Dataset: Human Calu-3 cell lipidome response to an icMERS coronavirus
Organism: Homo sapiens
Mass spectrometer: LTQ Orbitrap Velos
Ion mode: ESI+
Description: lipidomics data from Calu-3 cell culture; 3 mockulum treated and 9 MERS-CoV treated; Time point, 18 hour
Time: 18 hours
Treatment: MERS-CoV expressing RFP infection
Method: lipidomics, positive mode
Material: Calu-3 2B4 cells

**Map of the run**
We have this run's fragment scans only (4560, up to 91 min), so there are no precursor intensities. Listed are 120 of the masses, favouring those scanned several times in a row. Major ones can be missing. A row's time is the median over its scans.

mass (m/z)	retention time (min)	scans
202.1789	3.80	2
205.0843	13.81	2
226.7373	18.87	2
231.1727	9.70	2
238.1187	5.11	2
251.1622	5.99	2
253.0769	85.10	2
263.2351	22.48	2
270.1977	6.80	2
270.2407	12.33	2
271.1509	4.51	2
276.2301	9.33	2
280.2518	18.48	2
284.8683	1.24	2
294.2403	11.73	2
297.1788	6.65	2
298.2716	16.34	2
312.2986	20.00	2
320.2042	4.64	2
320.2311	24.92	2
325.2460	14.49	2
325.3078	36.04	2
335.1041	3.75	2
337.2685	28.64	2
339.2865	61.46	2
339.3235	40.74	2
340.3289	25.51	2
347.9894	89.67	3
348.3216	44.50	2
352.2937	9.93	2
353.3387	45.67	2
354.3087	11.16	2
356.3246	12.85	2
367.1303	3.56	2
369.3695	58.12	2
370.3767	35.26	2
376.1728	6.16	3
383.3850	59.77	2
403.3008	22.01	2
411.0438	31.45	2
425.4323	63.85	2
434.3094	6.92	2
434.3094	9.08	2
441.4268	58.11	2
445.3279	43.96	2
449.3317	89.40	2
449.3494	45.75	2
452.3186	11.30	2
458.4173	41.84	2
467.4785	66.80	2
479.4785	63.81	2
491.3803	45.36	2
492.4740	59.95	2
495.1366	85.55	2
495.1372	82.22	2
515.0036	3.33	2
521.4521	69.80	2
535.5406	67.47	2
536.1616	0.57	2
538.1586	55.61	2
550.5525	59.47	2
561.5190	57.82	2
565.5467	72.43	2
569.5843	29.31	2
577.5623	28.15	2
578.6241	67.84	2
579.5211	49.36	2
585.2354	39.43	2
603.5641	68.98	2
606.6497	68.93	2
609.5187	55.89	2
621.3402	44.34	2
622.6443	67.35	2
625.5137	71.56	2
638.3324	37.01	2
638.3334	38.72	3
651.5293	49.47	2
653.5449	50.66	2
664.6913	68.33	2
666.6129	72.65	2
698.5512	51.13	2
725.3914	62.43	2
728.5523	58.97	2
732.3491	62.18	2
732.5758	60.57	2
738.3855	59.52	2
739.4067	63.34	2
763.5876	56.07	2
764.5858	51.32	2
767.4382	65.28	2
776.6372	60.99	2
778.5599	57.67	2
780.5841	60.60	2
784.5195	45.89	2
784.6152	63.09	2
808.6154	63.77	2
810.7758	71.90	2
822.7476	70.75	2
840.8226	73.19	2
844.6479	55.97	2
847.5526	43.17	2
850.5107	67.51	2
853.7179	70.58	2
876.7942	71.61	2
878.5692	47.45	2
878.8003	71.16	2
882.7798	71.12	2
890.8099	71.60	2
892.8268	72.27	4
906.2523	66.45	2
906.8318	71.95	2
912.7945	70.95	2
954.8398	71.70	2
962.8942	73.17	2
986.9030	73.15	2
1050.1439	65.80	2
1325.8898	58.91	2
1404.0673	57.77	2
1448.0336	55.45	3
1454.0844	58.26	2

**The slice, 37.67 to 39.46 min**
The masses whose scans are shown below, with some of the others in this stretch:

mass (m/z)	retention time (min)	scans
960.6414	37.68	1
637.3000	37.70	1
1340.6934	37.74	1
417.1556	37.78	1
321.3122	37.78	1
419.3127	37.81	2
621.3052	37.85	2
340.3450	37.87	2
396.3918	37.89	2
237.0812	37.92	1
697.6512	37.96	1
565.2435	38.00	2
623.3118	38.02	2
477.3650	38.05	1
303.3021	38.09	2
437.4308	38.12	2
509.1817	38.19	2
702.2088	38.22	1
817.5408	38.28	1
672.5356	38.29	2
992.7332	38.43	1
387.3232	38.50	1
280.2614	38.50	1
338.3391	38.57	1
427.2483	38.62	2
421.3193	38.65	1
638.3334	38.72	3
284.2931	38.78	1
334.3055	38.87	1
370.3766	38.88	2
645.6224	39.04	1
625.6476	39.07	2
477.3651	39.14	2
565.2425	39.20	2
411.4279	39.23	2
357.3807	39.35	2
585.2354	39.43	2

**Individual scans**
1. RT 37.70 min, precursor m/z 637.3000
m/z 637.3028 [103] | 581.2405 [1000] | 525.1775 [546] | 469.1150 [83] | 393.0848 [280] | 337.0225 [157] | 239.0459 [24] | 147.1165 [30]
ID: Neutral losses: C4H8 to 581.2405. Candidate ion formulas, none certain: C27H50NaO15+, score 0.68. If right, neutral C27H50O15, [M+Na]+. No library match.

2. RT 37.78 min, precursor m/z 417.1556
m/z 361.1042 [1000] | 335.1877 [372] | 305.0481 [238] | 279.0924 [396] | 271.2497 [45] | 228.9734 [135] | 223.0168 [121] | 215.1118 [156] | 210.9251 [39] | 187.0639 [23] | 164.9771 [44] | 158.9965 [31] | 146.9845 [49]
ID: Tentative composition C19H31O6P2+. This scan alone may not settle the call. Much of the strong signal is not assigned to this ion.

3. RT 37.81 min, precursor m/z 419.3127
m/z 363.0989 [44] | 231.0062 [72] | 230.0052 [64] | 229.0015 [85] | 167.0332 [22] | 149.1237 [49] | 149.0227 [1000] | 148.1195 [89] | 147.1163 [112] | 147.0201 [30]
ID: Assigned product ions: 149.0227 C8H5O3+, 147.1163 C11H15+. Likely formula C26H42O4 ([M+H]+, ion C26H43O4+). Estimated probability 0.82. Class: Benzene and substituted derivatives.
Chance of each structure for C26H42O4 [M+H]+: Diisononyl phthalate, CC(C)CCCCCCOC(=O)c1ccccc1C(=O)OCCCCCCC(C)C, p=0.09 | Octyl decyl phthalate, CCCCCCCCCCOC(=O)c1ccccc1C(=O)OCCCCCCCC, p=0.06 | Dinonyl phthalate, CCCCCCCCCOC(=O)c1ccccc1C(=O)OCCCCCCCCC, p=0.06 | 1-O-dodecyl 2-O-(4-methylpentyl) benzene-1,2-dicarboxylate, CCCCCCCCCCCCOC(=O)c1ccccc1C(=O)OCCCC(C)C, p=0.05 | bis(2-ethylheptyl) benzene-1,2-dicarboxylate, CCCCCC(CC)COC(=O)c1ccccc1C(=O)OCC(CC)CCCCC, p=0.04 | not listed, p=0.70

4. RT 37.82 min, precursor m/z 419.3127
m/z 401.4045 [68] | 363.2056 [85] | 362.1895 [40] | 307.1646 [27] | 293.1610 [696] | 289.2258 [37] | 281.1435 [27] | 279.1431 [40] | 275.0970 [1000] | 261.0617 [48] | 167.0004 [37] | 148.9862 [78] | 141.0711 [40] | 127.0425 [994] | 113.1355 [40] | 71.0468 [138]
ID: Ion formula C26H43O4+; adduct and structure open. This scan alone may not settle the call. Much of the strong signal is not assigned to this ion.

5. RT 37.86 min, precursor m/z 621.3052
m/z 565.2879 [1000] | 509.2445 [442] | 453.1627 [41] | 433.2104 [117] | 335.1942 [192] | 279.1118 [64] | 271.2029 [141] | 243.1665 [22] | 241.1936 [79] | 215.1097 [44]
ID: Ion formula C33H51O7P2+; adduct and structure open. This scan alone may not settle the call.

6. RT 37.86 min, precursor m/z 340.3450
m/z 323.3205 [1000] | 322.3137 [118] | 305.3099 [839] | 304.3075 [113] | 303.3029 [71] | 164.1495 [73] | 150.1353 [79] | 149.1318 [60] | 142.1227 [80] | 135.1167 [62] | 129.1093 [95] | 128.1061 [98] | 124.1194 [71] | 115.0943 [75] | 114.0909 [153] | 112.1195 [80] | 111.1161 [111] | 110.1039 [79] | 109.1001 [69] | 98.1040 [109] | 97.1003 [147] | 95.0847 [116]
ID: Neutral losses: NH3 to 323.3205, H2O + NH3 to 305.3099. Low-mass fragments fit 114.0909 C6H12NO+, 111.1161 C8H15+, 109.1001 C8H13+, 97.1003 C7H13+, 95.0847 C7H11+. No formula scored well. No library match.

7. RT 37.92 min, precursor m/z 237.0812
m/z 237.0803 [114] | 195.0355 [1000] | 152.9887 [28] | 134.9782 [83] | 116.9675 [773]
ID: Likely inorganic or metal-containing ion. Estimated probability 0.93.

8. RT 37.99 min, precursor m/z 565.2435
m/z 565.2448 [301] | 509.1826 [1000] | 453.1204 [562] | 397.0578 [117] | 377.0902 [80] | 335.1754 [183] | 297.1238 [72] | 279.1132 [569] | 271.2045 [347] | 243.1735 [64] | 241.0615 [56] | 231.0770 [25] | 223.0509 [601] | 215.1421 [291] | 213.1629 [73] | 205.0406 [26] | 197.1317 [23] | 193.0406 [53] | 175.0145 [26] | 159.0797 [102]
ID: Neutral losses: C4H8 to 509.1826. Assigned product ions: 509.1826 C25H35O7P2+, 453.1204 C21H27O7P2+, 279.1132 C15H20O3P+, 271.2045 C19H27O+, 223.0509 C11H12O3P+, 215.1421 C15H19O+. Tentative composition C29H43O7P2+. Estimated probability 0.58.

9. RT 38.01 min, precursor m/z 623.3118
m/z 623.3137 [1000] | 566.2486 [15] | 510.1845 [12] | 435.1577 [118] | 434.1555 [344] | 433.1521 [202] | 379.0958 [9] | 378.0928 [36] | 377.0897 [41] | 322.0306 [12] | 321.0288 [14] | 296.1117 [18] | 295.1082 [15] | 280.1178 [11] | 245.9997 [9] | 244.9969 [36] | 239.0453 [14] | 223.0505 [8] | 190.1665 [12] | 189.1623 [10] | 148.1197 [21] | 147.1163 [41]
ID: Tentative composition C33H51O7P2+. The selected precursor is its M+2 isotope peak.

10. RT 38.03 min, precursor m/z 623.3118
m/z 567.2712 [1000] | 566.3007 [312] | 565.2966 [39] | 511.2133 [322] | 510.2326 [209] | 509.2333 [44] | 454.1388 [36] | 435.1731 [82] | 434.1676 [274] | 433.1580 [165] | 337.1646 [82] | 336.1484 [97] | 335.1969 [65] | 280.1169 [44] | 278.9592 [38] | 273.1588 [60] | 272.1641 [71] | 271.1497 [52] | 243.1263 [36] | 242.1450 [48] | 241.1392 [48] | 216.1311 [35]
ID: Tentative composition C33H51O7P2+. The selected precursor is its M+2 isotope peak.

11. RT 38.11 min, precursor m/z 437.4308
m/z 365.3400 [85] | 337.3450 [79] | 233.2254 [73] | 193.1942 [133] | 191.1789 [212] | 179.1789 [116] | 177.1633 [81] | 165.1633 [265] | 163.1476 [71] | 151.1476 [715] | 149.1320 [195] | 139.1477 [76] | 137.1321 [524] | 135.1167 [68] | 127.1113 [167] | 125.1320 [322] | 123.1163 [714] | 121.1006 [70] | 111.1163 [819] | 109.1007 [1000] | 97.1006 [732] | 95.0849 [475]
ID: Fragments: 151.1476 C11H19+, 137.1321 C10H17+, 123.1163 C9H15+, 111.1163 C8H15+, 109.1007 C8H13+, 97.1006 C7H13+. Likely formula C29H56O2 ([M+H]+, ion C29H57O2+). Estimated probability 0.86.

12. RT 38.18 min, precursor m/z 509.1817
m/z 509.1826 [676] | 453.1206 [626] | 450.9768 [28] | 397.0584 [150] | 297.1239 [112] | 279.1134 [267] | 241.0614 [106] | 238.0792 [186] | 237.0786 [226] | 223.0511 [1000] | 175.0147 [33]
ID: Likely metal adduct ion. Estimated probability 0.66.

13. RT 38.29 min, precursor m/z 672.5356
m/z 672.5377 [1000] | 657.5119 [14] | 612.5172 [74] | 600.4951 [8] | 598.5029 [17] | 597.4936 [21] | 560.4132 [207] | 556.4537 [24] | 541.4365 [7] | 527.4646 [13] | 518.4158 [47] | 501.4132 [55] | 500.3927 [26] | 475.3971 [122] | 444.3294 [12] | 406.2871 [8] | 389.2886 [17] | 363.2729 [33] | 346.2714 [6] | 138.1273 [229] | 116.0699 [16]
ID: Neutral losses: C2H4O2 to 612.5172. Candidate ion formulas, none certain: C38H74NO8+, score 0.90. If right, neutral C38H73NO8, [M+H]+. If C38H74NO8+: assigned ions: 560.4132 C30H58NO8+, 138.1273 C9H16N+. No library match.

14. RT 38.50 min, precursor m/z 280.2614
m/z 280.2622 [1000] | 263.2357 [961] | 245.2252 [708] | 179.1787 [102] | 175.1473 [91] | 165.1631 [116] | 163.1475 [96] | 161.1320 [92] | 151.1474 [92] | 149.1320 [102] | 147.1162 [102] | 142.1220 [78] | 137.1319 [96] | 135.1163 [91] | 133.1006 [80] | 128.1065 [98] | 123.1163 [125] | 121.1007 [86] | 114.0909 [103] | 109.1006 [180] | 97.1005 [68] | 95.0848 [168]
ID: Neutral losses: NH3 to 263.2357, H2O + NH3 to 245.2252. A weak lead: FA 18:2 amide, C18H33NO, [M+H]+. Estimated probability 0.66.

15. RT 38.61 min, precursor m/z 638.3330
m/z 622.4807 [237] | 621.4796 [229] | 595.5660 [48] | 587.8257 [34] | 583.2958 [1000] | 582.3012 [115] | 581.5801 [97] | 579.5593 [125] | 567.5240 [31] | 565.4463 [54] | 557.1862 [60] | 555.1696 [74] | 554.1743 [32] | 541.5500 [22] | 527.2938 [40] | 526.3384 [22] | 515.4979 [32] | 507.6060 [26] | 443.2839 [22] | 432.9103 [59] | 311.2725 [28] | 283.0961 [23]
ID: Tentative composition C33H54NO7P2+. This ion alone may not settle the call. Estimated probability 0.82.

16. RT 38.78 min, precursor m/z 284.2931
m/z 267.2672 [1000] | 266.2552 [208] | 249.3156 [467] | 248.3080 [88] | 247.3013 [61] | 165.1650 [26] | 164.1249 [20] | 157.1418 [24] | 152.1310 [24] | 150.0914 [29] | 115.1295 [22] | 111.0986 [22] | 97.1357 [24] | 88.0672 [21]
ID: Ion formula C18H38NO+; adduct and structure open. Estimated probability 0.96.

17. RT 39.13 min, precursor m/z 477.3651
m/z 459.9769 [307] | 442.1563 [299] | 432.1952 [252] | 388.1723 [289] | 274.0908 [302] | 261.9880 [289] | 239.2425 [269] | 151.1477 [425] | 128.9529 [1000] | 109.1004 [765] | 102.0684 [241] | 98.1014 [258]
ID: Tentative composition C28H49N2O4+. This scan alone may not settle the call.

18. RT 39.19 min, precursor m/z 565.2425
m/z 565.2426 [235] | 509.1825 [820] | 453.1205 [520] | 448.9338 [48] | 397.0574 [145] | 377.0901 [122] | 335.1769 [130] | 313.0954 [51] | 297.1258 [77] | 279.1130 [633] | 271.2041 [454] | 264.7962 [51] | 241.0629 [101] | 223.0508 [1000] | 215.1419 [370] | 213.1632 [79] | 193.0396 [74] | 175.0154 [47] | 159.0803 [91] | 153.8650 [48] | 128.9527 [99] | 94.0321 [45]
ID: Neutral losses: C4H8 to 509.1825. Fragments: 509.1825 C25H35O7P2+, 223.0508 C11H12O3P+. Tentative composition C29H43O7P2+. Estimated probability 0.58.

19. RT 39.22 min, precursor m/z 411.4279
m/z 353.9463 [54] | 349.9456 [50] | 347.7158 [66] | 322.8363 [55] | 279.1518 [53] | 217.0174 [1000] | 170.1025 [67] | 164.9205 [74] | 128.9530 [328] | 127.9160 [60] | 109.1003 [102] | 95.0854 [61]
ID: Low-mass fragments fit 170.1025 C6H12N5O+, 109.1003 C8H13+, 95.0854 C7H11+. No formula scored well. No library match.

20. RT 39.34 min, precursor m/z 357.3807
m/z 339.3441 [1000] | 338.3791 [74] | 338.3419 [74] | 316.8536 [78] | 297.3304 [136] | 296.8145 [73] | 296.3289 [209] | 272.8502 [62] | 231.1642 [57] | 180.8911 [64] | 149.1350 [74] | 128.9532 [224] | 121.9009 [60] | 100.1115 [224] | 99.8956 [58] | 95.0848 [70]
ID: Low-mass fragments fit 100.1115 C6H14N+, 95.0848 C7H11+. No formula scored well. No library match.

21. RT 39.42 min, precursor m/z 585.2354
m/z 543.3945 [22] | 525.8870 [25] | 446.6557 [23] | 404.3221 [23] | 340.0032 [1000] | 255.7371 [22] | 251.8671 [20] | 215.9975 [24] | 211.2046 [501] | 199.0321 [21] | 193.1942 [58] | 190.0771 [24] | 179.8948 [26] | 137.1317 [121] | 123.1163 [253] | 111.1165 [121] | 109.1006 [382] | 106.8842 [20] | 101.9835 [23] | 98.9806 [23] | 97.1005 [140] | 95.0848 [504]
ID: Low-mass fragments fit 123.1163 C9H15+, 111.1165 C8H15+, 109.1006 C8H13+, 97.1005 C7H13+, 95.0848 C7H11+. No formula scored well. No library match.

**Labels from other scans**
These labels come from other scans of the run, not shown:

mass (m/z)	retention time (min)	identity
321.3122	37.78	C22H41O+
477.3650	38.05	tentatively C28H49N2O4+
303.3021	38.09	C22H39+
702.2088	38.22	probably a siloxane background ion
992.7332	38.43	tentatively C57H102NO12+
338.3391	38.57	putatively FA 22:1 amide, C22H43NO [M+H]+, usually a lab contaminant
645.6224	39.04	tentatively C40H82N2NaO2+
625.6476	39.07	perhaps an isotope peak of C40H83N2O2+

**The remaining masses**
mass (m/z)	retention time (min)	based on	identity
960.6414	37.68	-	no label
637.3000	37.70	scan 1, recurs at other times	no label (perhaps background, or a peak's tail)
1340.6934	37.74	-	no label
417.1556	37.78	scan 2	tentatively C19H31O6P2+ (the spectrum may be mixed)
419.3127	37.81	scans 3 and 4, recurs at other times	probably C26H42O4 [M+H]+ (perhaps background, or a peak's tail)
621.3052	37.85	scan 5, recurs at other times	probably C33H51O7P2+ (perhaps background, or a peak's tail)
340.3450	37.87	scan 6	no label
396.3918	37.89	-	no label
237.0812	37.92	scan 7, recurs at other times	probably an inorganic or metal-containing ion (perhaps background, or a peak's tail)
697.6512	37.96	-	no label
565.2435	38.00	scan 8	tentatively C29H43O7P2+
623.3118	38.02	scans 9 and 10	perhaps an isotope peak of C33H51O7P2+
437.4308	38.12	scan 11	probably C29H56O2 [M+H]+
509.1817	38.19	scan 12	probably a metal adduct ion
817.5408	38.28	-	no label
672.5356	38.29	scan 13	no label
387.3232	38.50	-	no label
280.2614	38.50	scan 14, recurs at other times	tentatively FA 18:2 amide, C18H33NO [M+H]+ (perhaps background, or a peak's tail)
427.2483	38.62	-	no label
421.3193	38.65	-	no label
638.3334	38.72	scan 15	tentatively C33H54NO7P2+
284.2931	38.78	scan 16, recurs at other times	C18H38NO+ (perhaps background, or a peak's tail)
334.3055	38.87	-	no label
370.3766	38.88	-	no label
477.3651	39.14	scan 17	tentatively C28H49N2O4+
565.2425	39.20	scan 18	tentatively C29H43O7P2+
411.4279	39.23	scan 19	no label
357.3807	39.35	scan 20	no label
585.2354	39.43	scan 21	no label